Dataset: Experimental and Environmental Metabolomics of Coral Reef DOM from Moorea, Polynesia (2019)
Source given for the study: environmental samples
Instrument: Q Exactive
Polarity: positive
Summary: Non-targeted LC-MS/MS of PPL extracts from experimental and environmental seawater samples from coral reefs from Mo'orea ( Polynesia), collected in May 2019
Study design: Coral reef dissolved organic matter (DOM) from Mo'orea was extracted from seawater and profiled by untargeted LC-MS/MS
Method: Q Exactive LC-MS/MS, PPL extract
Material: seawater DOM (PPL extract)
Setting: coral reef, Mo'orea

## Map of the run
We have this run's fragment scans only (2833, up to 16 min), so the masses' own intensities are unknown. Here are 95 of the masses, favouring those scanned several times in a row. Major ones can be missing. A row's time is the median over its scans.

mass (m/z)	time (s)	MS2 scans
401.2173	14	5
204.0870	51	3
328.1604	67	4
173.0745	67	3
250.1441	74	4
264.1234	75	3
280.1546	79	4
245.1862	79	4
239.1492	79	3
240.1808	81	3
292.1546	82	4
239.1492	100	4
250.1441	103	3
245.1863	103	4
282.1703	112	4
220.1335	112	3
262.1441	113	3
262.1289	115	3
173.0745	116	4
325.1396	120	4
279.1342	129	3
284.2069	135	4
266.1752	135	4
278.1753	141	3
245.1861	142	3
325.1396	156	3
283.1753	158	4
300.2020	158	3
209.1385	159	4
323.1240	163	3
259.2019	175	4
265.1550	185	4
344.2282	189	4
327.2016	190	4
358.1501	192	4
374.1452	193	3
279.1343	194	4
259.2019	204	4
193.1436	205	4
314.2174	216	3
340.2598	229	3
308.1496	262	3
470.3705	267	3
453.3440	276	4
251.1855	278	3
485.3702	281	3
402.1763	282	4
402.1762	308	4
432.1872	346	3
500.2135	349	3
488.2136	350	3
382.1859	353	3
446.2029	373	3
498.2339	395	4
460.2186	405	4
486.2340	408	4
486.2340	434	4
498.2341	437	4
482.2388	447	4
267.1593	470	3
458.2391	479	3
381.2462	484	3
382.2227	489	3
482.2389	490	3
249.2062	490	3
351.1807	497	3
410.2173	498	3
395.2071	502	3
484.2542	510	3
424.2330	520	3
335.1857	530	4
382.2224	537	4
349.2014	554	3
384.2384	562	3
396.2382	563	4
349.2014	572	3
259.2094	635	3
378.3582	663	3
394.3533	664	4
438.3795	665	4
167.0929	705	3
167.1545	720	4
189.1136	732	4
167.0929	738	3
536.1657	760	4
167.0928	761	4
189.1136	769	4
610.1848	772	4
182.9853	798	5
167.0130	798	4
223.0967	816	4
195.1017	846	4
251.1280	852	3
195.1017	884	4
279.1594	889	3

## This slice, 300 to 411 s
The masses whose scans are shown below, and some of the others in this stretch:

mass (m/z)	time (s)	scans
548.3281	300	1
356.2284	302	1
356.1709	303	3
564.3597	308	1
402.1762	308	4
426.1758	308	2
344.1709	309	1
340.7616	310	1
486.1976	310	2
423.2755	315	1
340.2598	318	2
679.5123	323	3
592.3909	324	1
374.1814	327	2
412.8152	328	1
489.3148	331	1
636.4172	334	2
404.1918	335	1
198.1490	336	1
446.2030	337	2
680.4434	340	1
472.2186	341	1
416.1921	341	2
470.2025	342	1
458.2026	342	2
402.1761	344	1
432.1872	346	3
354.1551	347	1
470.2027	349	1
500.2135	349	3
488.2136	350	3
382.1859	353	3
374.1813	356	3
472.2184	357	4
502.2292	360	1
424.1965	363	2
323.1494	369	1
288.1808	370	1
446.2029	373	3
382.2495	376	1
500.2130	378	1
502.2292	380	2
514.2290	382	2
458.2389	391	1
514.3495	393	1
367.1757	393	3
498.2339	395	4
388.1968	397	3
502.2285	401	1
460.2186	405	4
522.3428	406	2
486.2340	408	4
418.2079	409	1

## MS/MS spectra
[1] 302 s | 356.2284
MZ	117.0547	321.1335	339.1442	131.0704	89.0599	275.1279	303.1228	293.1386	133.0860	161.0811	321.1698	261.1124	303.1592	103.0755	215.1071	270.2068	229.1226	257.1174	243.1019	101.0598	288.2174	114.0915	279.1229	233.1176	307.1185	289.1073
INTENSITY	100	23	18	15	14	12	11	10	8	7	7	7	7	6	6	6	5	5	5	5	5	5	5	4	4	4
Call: C15H34NO8+; most likely C15H30O8 as [M+NH4]+. No structure assigned.
Possible structures for C15H30O8 [M+NH4]+ (probability): CCOCCOCCOCCOCCOCCOCC(=O)OC (0.18); none of these (0.82)
Fragment ions: m/z 161.0811 C7H13O4+; m/z 133.0860 C6H13O3+; m/z 131.0704 C6H11O3+; m/z 117.0547 C5H9O3+; m/z 103.0755 C5H11O2+; m/z 101.0598 C5H9O2+; m/z 89.0599 C4H9O2+

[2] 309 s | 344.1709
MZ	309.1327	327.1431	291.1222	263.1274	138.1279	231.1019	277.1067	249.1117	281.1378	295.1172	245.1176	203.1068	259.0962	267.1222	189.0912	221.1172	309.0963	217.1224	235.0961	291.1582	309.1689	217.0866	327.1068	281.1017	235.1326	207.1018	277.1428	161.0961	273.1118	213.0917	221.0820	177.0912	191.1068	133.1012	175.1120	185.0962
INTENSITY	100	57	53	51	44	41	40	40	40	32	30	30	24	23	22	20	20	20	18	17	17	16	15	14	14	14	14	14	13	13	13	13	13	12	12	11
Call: The ion is C16H26NO7+.
Fragment ions: m/z 295.1172 C15H19O6+; m/z 291.1222 C16H19O5+ (loss of 2 H2O + NH3); m/z 281.1017 C14H17O6+; m/z 277.1067 C15H17O5+; m/z 273.1118 C16H17O4+; m/z 267.1222 C14H19O5+ (loss of C2H7NO2); m/z 263.1274 C15H19O4+; m/z 259.0962 C15H15O4+; m/z 249.1117 C14H17O4+; m/z 245.1176 C15H17O3+; m/z 235.1326 C14H19O3+ (loss of C2H7NO4); m/z 235.0961 C13H15O4+; m/z 231.1019 C14H15O3+; m/z 221.1172 C13H17O3+ (loss of C3H9NO4); m/z 217.1224 C14H17O2+; m/z 217.0866 C13H13O3+; m/z 213.0917 C14H13O2+; m/z 207.1018 C12H15O3+ (loss of C4H11NO4); m/z 203.1068 C13H15O2+; m/z 191.1068 C12H15O2+ (loss of C4H11NO5); m/z 189.0912 C12H13O2+; m/z 185.0962 C13H13O+; m/z 177.0912 C11H13O2+ (loss of C5H13NO5); m/z 175.1120 C12H15O+ (loss of C4H11NO6); m/z 161.0961 C11H13O+ (loss of C5H13NO6); m/z 133.1012 C10H13+

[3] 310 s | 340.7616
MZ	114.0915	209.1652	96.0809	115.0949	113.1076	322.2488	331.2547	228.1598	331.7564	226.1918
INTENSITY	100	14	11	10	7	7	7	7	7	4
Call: Small ions: 114.0915 C6H12NO+, 113.1076 C6H13N2+, 96.0809 C6H10N+. Formula: undetermined. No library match.

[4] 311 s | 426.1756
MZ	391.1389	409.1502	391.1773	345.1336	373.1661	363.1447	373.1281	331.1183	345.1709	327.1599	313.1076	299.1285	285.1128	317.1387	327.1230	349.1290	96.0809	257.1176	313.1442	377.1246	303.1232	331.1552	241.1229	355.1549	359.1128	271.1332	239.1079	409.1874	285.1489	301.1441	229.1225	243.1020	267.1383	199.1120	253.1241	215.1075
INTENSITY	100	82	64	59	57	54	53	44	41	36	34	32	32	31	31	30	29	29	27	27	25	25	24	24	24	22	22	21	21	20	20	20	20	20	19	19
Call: The ion is C20H28NO9+.
Fragment ions: m/z 409.1502 C20H25O9+ (loss of NH3); m/z 391.1389 C20H23O8+ (loss of H2O + NH3); m/z 377.1246 C19H21O8+; m/z 373.1281 C20H21O7+ (loss of 2 H2O + NH3); m/z 363.1447 C19H23O7+ (loss of CH5NO2); m/z 359.1128 C19H19O7+; m/z 349.1290 C18H21O7+ (loss of C2H7NO2); m/z 345.1336 C19H21O6+; m/z 331.1552 C19H23O5+ (loss of CH5NO4); m/z 331.1183 C18H19O6+; m/z 327.1230 C19H19O5+; m/z 317.1387 C18H21O5+ (loss of C2H7NO4); m/z 313.1442 C19H21O4+; m/z 313.1076 C18H17O5+; m/z 303.1232 C17H19O5+ (loss of C3H9NO4); m/z 301.1441 C18H21O4+ (loss of C2H7NO5); m/z 299.1285 C18H19O4+; m/z 285.1489 C18H21O3+ (loss of C2H7NO6); m/z 285.1128 C17H17O4+; m/z 271.1332 C17H19O3+ (loss of C3H9NO6); m/z 267.1383 C18H19O2+; m/z 257.1176 C16H17O3+ (loss of C4H11NO6); m/z 243.1020 C15H15O3+ (loss of C5H13NO6); m/z 241.1229 C16H17O2+ (loss of C4H11NO7); m/z 229.1225 C15H17O2+ (loss of C5H11NO7); m/z 215.1075 C14H15O2+; m/z 199.1120 C14H15O+

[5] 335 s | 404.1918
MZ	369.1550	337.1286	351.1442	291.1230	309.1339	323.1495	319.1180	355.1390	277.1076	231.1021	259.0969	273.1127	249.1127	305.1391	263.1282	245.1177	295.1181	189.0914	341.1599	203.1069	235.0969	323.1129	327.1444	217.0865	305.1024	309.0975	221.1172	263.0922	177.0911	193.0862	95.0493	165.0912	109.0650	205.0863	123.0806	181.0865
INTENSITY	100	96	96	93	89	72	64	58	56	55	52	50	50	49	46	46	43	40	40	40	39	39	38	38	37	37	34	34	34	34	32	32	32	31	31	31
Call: C18H30NO9+; most likely C18H26O9 as [M+NH4]+. No structure assigned.
Fragment ions: m/z 369.1550 C18H25O8+ (loss of H2O + NH3); m/z 355.1390 C17H23O8+; m/z 351.1442 C18H23O7+ (loss of 2 H2O + NH3); m/z 341.1599 C17H25O7+ (loss of CH5NO2); m/z 337.1286 C17H21O7+; m/z 327.1444 C16H23O7+ (loss of C2H7NO2); m/z 323.1495 C17H23O6+; m/z 323.1129 C16H19O7+; m/z 319.1180 C17H19O6+; m/z 309.1339 C16H21O6+; m/z 309.0975 C15H17O7+; m/z 305.1391 C17H21O5+; m/z 305.1024 C16H17O6+; m/z 295.1181 C15H19O6+; m/z 291.1230 C16H19O5+; m/z 277.1076 C15H17O5+; m/z 273.1127 C16H17O4+; m/z 263.1282 C15H19O4+; m/z 259.0969 C15H15O4+; m/z 245.1177 C15H17O3+; m/z 221.1172 C13H17O3+ (loss of C5H13NO6); m/z 217.0865 C13H13O3+; m/z 205.0863 C12H13O3+; m/z 203.1069 C13H15O2+; m/z 193.0862 C11H13O3+; m/z 189.0914 C12H13O2+; m/z 181.0865 C10H13O3+; m/z 177.0911 C11H13O2+; m/z 165.0912 C10H13O2+; m/z 123.0806 C8H11O+; m/z 109.0650 C7H9O+; m/z 95.0493 C6H7O+

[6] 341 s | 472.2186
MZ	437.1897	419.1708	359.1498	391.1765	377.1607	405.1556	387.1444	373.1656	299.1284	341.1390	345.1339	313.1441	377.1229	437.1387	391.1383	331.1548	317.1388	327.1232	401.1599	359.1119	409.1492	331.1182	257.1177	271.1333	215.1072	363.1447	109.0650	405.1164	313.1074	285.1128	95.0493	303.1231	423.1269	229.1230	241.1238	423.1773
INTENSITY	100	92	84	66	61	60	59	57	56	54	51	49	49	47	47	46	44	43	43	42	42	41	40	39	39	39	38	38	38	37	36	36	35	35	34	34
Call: C22H34NO10+; most likely C22H30O10 as [M+NH4]+. No structure assigned.
Fragment ions: m/z 419.1708 C22H27O8+ (loss of 2 H2O + NH3); m/z 409.1492 C20H25O9+; m/z 405.1556 C21H25O8+; m/z 401.1599 C22H25O7+; m/z 391.1765 C21H27O7+; m/z 391.1383 C20H23O8+; m/z 387.1444 C21H23O7+; m/z 377.1607 C20H25O7+; m/z 377.1229 C19H21O8+; m/z 373.1656 C21H25O6+; m/z 363.1447 C19H23O7+; m/z 359.1498 C20H23O6+; m/z 345.1339 C19H21O6+; m/z 341.1390 C20H21O5+; m/z 331.1548 C19H23O5+; m/z 327.1232 C19H19O5+; m/z 313.1441 C19H21O4+; m/z 257.1177 C16H17O3+; m/z 229.1230 C15H17O2+; m/z 215.1072 C14H15O2+; m/z 109.0650 C7H9O+; m/z 95.0493 C6H7O+

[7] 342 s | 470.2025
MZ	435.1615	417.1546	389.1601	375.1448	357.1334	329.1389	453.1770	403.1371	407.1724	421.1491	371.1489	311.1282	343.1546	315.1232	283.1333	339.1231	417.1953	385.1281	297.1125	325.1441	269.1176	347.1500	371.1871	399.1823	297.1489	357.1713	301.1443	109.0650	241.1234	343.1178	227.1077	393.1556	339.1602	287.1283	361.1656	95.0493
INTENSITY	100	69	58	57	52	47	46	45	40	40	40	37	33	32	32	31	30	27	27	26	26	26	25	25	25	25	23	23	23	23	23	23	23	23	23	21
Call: C22H32NO10+; most likely C22H28O10 as [M+NH4]+. No structure assigned.
Fragment ions: m/z 453.1770 C22H29O10+ (loss of NH3); m/z 421.1491 C21H25O9+; m/z 417.1546 C22H25O8+ (loss of 2 H2O + NH3); m/z 393.1556 C20H25O8+ (loss of C2H7NO2); m/z 389.1601 C21H25O7+; m/z 385.1281 C21H21O7+; m/z 375.1448 C20H23O7+; m/z 371.1489 C21H23O6+; m/z 361.1656 C20H25O6+ (loss of C2H7NO4); m/z 357.1334 C20H21O6+; m/z 347.1500 C19H23O6+ (loss of C3H9NO4); m/z 343.1546 C20H23O5+; m/z 343.1178 C19H19O6+; m/z 339.1602 C21H23O4+; m/z 339.1231 C20H19O5+; m/z 329.1389 C19H21O5+; m/z 325.1441 C20H21O4+; m/z 311.1282 C19H19O4+; m/z 301.1443 C18H21O4+ (loss of C4H11NO6); m/z 297.1489 C19H21O3+; m/z 287.1283 C17H19O4+ (loss of C5H13NO6); m/z 241.1234 C16H17O2+; m/z 227.1077 C15H15O2+; m/z 109.0650 C7H9O+; m/z 95.0493 C6H7O+

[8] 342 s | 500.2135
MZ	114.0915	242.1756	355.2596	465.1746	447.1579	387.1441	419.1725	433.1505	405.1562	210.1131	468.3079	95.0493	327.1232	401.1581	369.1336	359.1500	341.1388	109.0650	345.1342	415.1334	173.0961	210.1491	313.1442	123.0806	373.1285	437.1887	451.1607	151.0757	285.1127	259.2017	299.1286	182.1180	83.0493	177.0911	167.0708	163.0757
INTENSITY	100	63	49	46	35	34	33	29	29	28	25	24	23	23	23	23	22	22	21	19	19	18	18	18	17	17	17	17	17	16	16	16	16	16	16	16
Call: Tentative composition C23H34NO11+.
Fragment ions: m/z 451.1607 C22H27O10+; m/z 437.1887 C18H31NO11+•; m/z 433.1505 C22H25O9+; m/z 405.1562 C21H25O8+; m/z 387.1441 C21H23O7+; m/z 373.1285 C20H21O7+; m/z 369.1336 C21H21O6+; m/z 359.1500 C20H23O6+; m/z 341.1388 C20H21O5+; m/z 242.1756 C13H24NO3+; m/z 210.1491 C12H20NO2+; m/z 210.1131 C11H16NO3+; m/z 182.1180 C10H16NO2+; m/z 177.0911 C11H13O2+; m/z 173.0961 C12H13O+; m/z 167.0708 C9H11O3+; m/z 163.0757 C10H11O2+; m/z 151.0757 C9H11O2+; m/z 123.0806 C8H11O+; m/z 109.0650 C7H9O+; m/z 95.0493 C6H7O+; m/z 83.0493 C5H7O+

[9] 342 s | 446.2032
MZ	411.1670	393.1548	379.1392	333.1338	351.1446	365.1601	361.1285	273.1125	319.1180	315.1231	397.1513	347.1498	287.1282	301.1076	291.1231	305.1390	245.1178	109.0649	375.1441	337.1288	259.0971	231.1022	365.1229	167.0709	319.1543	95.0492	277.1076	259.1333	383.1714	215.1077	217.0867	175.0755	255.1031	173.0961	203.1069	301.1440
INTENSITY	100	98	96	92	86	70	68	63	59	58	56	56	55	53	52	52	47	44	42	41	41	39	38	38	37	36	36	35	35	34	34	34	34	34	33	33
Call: C20H32NO10+; most likely C20H28O10 as [M+NH4]+. No structure assigned.
Fragment ions: m/z 393.1548 C20H25O8+ (loss of 2 H2O + NH3); m/z 383.1714 C19H27O8+ (loss of CH5NO2); m/z 379.1392 C19H23O8+; m/z 375.1441 C20H23O7+; m/z 365.1601 C19H25O7+; m/z 365.1229 C18H21O8+; m/z 361.1285 C19H21O7+; m/z 351.1446 C18H23O7+; m/z 347.1498 C19H23O6+; m/z 337.1288 C17H21O7+; m/z 333.1338 C18H21O6+; m/z 319.1543 C18H23O5+; m/z 319.1180 C17H19O6+; m/z 315.1231 C18H19O5+; m/z 305.1390 C17H21O5+; m/z 301.1440 C18H21O4+; m/z 301.1076 C17H17O5+; m/z 287.1282 C17H19O4+; m/z 245.1178 C15H17O3+; m/z 231.1022 C14H15O3+; m/z 217.0867 C13H13O3+; m/z 215.1077 C14H15O2+; m/z 203.1069 C13H15O2+; m/z 175.0755 C11H11O2+; m/z 173.0961 C12H13O+; m/z 167.0709 C9H11O3+; m/z 109.0649 C7H9O+; m/z 95.0492 C6H7O+

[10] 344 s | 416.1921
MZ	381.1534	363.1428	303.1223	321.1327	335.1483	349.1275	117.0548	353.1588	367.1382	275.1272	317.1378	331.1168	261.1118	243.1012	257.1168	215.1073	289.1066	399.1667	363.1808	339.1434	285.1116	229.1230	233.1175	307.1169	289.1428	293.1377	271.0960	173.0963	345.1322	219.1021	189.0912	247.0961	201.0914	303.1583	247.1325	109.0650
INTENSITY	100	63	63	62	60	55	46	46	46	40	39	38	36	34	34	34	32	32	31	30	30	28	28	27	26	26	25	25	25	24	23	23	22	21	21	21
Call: C19H30NO9+; most likely C19H26O9 as [M+NH4]+. No structure assigned.

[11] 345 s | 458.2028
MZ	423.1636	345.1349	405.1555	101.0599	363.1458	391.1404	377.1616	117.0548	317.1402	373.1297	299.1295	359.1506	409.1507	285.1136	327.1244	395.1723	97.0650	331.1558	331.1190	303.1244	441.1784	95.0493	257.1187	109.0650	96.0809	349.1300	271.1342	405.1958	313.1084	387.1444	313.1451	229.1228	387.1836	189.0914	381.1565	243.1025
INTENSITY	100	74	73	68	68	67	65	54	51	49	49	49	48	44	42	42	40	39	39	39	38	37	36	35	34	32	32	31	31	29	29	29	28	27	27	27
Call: The ion is C21H32NO10+.

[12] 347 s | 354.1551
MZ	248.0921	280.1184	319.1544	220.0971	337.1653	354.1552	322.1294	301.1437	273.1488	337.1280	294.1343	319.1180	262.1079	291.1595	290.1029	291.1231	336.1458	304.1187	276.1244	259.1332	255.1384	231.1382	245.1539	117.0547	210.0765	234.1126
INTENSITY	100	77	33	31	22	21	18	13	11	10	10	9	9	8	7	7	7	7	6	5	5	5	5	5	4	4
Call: The ion is C17H24NO7+.
Fragment ions: m/z 354.1552 C17H24NO7+ precursor; m/z 337.1280 C17H21O7+ (loss of NH3); m/z 322.1294 C16H20NO6+ (loss of CH4O); m/z 319.1180 C17H19O6+ (loss of H2O + NH3); m/z 304.1187 C16H18NO5+; m/z 294.1343 C15H20NO5+ (loss of C2H4O2); m/z 291.1231 C16H19O5+ (loss of CH5NO2); m/z 290.1029 C15H16NO5+; m/z 280.1184 C14H18NO5+ (loss of C3H6O2); m/z 276.1244 C15H18NO4+ (loss of C2H6O3); m/z 262.1079 C14H16NO4+ (loss of C3H8O3); m/z 259.1332 C16H19O3+ (loss of CH5NO4); m/z 248.0921 C13H14NO4+ (loss of C4H10O3); m/z 245.1539 C16H21O2+ (loss of CH3NO5); m/z 234.1126 C13H16NO3+ (loss of C4H8O4); m/z 231.1382 C15H19O2+ (loss of C2H5NO5); m/z 220.0971 C12H14NO3+ (loss of C5H10O4); m/z 210.0765 C10H12NO4+ (loss of C7H12O3); m/z 117.0547 C5H9O3+

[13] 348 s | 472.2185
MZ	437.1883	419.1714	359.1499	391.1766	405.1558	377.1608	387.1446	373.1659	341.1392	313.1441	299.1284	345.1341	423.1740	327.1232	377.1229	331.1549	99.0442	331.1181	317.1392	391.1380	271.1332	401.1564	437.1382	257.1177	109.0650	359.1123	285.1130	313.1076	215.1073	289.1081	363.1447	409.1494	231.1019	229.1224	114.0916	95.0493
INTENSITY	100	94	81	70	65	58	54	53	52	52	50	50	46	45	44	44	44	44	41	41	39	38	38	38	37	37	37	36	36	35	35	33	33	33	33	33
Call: The ion is C22H34NO10+.
Fragment ions: m/z 419.1714 C22H27O8+ (loss of 2 H2O + NH3); m/z 409.1494 C20H25O9+; m/z 405.1558 C21H25O8+; m/z 391.1766 C21H27O7+; m/z 387.1446 C21H23O7+; m/z 377.1608 C20H25O7+; m/z 377.1229 C19H21O8+; m/z 373.1659 C21H25O6+; m/z 363.1447 C19H23O7+; m/z 359.1499 C20H23O6+; m/z 359.1123 C19H19O7+; m/z 345.1341 C19H21O6+; m/z 341.1392 C20H21O5+; m/z 331.1549 C19H23O5+; m/z 327.1232 C19H19O5+; m/z 313.1441 C19H21O4+; m/z 257.1177 C16H17O3+; m/z 231.1019 C14H15O3+; m/z 229.1224 C15H17O2+; m/z 215.1073 C14H15O2+; m/z 109.0650 C7H9O+; m/z 99.0442 C5H7O2+; m/z 95.0493 C6H7O+

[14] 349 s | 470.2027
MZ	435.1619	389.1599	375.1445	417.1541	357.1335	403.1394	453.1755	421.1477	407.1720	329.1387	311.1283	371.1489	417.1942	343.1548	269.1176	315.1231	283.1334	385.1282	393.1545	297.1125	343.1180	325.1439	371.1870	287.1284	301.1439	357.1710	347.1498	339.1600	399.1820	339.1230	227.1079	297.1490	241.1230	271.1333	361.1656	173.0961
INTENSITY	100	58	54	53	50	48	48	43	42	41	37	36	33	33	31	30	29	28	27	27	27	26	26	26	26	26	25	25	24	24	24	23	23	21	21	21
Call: C22H32NO10+; most likely C22H28O10 as [M+NH4]+. No structure assigned.
Fragment ions: m/z 453.1755 C22H29O10+ (loss of NH3); m/z 417.1541 C22H25O8+ (loss of 2 H2O + NH3); m/z 403.1394 C21H23O8+; m/z 393.1545 C20H25O8+ (loss of C2H7NO2); m/z 389.1599 C21H25O7+; m/z 385.1282 C21H21O7+; m/z 375.1445 C20H23O7+; m/z 371.1489 C21H23O6+; m/z 361.1656 C20H25O6+ (loss of C2H7NO4); m/z 357.1710 C21H25O5+; m/z 357.1335 C20H21O6+; m/z 347.1498 C19H23O6+ (loss of C3H9NO4); m/z 343.1548 C20H23O5+; m/z 343.1180 C19H19O6+; m/z 339.1600 C21H23O4+; m/z 339.1230 C20H19O5+; m/z 329.1387 C19H21O5+; m/z 325.1439 C20H21O4+; m/z 311.1283 C19H19O4+; m/z 301.1439 C18H21O4+ (loss of C4H11NO6); m/z 297.1490 C19H21O3+; m/z 287.1284 C17H19O4+ (loss of C5H13NO6); m/z 271.1333 C17H19O3+ (loss of C5H13NO7); m/z 241.1230 C16H17O2+; m/z 227.1079 C15H15O2+; m/z 173.0961 C12H13O+

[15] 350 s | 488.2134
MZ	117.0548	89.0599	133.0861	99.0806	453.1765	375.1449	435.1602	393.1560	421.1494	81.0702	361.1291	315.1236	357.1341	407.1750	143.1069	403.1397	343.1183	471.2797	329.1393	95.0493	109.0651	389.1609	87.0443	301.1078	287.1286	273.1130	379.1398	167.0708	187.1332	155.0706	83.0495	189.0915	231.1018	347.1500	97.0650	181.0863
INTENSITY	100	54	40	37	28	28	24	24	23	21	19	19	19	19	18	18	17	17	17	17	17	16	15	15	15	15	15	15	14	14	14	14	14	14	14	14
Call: C22H34NO11+; most likely C22H30O11 as [M+NH4]+. No structure assigned.
Fragment ions: m/z 453.1765 C22H29O10+ (loss of H2O + NH3); m/z 421.1494 C21H25O9+; m/z 403.1397 C21H23O8+; m/z 393.1560 C20H25O8+; m/z 389.1609 C21H25O7+; m/z 379.1398 C19H23O8+; m/z 375.1449 C20H23O7+; m/z 361.1291 C19H21O7+; m/z 357.1341 C20H21O6+; m/z 347.1500 C19H23O6+; m/z 343.1183 C19H19O6+; m/z 329.1393 C19H21O5+; m/z 231.1018 C14H15O3+; m/z 189.0915 C12H13O2+; m/z 187.1332 C10H19O3+; m/z 181.0863 C10H13O3+; m/z 167.0708 C9H11O3+; m/z 155.0706 C8H11O3+; m/z 143.1069 C8H15O2+; m/z 133.0861 C6H13O3+; m/z 117.0548 C5H9O3+; m/z 109.0651 C7H9O+; m/z 99.0806 C6H11O+; m/z 97.0650 C6H9O+; m/z 95.0493 C6H7O+; m/z 89.0599 C4H9O2+; m/z 87.0443 C4H7O2+; m/z 83.0495 C5H7O+; m/z 81.0702 C6H9+

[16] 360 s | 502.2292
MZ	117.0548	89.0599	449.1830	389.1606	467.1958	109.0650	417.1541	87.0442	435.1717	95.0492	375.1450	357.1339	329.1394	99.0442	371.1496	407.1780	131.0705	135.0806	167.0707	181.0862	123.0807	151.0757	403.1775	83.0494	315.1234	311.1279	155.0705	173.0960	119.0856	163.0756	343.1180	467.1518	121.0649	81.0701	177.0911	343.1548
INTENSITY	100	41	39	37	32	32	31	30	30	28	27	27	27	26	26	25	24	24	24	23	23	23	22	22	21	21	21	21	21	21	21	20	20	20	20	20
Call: The ion is C23H36NO11+.
Fragment ions: m/z 417.1541 C22H25O8+; m/z 407.1780 C17H29NO10+•; m/z 389.1606 C21H25O7+; m/z 375.1450 C20H23O7+; m/z 371.1496 C21H23O6+; m/z 357.1339 C20H21O6+; m/z 343.1548 C20H23O5+; m/z 181.0862 C10H13O3+; m/z 177.0911 C11H13O2+; m/z 173.0960 C12H13O+; m/z 167.0707 C9H11O3+; m/z 163.0756 C10H11O2+; m/z 155.0705 C8H11O3+; m/z 151.0757 C9H11O2+; m/z 135.0806 C9H11O+; m/z 131.0705 C6H11O3+; m/z 123.0807 C8H11O+; m/z 121.0649 C8H9O+; m/z 119.0856 C9H11+; m/z 117.0548 C5H9O3+; m/z 109.0650 C7H9O+; m/z 99.0442 C5H7O2+; m/z 95.0492 C6H7O+; m/z 89.0599 C4H9O2+; m/z 87.0442 C4H7O2+; m/z 83.0494 C5H7O+; m/z 81.0701 C6H9+

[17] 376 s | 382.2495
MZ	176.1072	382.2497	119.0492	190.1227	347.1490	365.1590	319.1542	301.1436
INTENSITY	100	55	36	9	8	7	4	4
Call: C23H32N3O2+; most likely C23H31N3O2 as [M+H]+. No structure assigned. Likely class: Benzene and substituted derivatives.
Fragment ions: m/z 382.2497 C23H32N3O2+ precursor; m/z 190.1227 C12H16NO+ (loss of C11H16N2O); m/z 176.1072 C11H14NO+; m/z 119.0492 C8H7O+

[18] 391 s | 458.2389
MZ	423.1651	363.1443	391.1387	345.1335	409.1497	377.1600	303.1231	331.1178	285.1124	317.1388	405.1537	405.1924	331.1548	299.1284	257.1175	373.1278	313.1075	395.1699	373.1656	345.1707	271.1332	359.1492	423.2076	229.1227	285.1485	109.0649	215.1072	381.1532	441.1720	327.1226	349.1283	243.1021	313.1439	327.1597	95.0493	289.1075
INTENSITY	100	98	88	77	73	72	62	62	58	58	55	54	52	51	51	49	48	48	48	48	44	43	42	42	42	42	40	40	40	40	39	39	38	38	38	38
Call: C22H36NO9+; most likely C22H32O9 as [M+NH4]+. No structure assigned.

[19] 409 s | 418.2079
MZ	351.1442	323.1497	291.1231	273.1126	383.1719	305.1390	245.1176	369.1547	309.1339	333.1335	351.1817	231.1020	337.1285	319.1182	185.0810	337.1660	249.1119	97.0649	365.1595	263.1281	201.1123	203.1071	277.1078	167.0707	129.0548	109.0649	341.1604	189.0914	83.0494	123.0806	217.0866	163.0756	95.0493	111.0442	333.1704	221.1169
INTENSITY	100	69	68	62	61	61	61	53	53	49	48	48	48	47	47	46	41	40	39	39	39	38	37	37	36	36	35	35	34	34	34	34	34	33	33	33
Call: C19H32NO9+; most likely C19H28O9 as [M+NH4]+. No structure assigned.
Fragment ions: m/z 369.1547 C18H25O8+; m/z 365.1595 C19H25O7+ (loss of 2 H2O + NH3); m/z 351.1442 C18H23O7+; m/z 341.1604 C17H25O7+ (loss of C2H7NO2); m/z 337.1660 C18H25O6+; m/z 337.1285 C17H21O7+; m/z 333.1335 C18H21O6+; m/z 323.1497 C17H23O6+; m/z 319.1182 C17H19O6+; m/z 309.1339 C16H21O6+; m/z 305.1390 C17H21O5+; m/z 291.1231 C16H19O5+; m/z 273.1126 C16H17O4+; m/z 221.1169 C13H17O3+ (loss of C6H15NO6); m/z 217.0866 C13H13O3+; m/z 203.1071 C13H15O2+; m/z 201.1123 C10H17O4+; m/z 189.0914 C12H13O2+; m/z 185.0810 C9H13O4+; m/z 167.0707 C9H11O3+; m/z 163.0756 C10H11O2+; m/z 129.0548 C6H9O3+; m/z 123.0806 C8H11O+; m/z 111.0442 C6H7O2+; m/z 109.0649 C7H9O+; m/z 97.0649 C6H9O+; m/z 95.0493 C6H7O+; m/z 83.0494 C5H7O+

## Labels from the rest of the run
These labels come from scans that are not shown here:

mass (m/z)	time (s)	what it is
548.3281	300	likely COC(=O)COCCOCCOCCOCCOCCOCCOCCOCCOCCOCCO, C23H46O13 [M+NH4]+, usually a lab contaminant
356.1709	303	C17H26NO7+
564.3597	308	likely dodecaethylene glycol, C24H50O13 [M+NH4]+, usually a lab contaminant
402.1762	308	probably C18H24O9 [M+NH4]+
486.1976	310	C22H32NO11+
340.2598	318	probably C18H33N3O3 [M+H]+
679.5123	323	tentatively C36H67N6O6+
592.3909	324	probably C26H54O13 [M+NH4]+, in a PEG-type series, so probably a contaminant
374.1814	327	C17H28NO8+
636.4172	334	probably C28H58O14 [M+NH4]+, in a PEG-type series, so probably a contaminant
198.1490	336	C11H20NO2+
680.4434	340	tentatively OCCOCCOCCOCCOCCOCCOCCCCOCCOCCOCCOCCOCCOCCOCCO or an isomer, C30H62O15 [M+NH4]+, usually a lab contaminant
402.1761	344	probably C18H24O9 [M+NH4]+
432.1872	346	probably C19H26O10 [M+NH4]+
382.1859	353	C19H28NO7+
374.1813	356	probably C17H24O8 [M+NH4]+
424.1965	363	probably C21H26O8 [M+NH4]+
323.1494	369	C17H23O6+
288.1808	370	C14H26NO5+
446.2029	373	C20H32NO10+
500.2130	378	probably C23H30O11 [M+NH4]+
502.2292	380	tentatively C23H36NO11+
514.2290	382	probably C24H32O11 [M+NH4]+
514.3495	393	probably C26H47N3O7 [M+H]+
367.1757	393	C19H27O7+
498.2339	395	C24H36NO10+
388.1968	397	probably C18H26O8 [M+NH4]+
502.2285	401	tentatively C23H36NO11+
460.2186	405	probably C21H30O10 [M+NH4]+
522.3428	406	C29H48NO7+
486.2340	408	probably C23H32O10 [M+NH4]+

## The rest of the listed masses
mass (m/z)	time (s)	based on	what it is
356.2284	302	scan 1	probably C15H30O8 [M+NH4]+
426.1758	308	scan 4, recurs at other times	C20H28NO9+ (perhaps background, or a peak's tail)
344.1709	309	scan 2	C16H26NO7+
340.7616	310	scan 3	no label
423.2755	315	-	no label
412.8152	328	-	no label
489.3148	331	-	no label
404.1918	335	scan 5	probably C18H26O9 [M+NH4]+
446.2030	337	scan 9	probably C20H28O10 [M+NH4]+
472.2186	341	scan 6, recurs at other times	probably C22H30O10 [M+NH4]+ (perhaps background, or a peak's tail)
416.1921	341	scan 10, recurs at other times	probably C19H26O9 [M+NH4]+ (perhaps background, or a peak's tail)
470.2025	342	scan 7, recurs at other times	probably C22H28O10 [M+NH4]+ (perhaps background, or a peak's tail)
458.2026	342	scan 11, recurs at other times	probably C21H32NO10+ (perhaps background, or a peak's tail)
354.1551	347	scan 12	C17H24NO7+
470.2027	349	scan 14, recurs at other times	probably C22H28O10 [M+NH4]+ (perhaps background, or a peak's tail)
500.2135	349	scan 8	tentatively C23H34NO11+
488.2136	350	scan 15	probably C22H30O11 [M+NH4]+
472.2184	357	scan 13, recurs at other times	C22H34NO10+ (perhaps background, or a peak's tail)
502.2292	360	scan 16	C23H36NO11+
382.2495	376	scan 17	probably C23H31N3O2 [M+H]+
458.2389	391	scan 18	probably C22H32O9 [M+NH4]+
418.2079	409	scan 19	probably C19H28O9 [M+NH4]+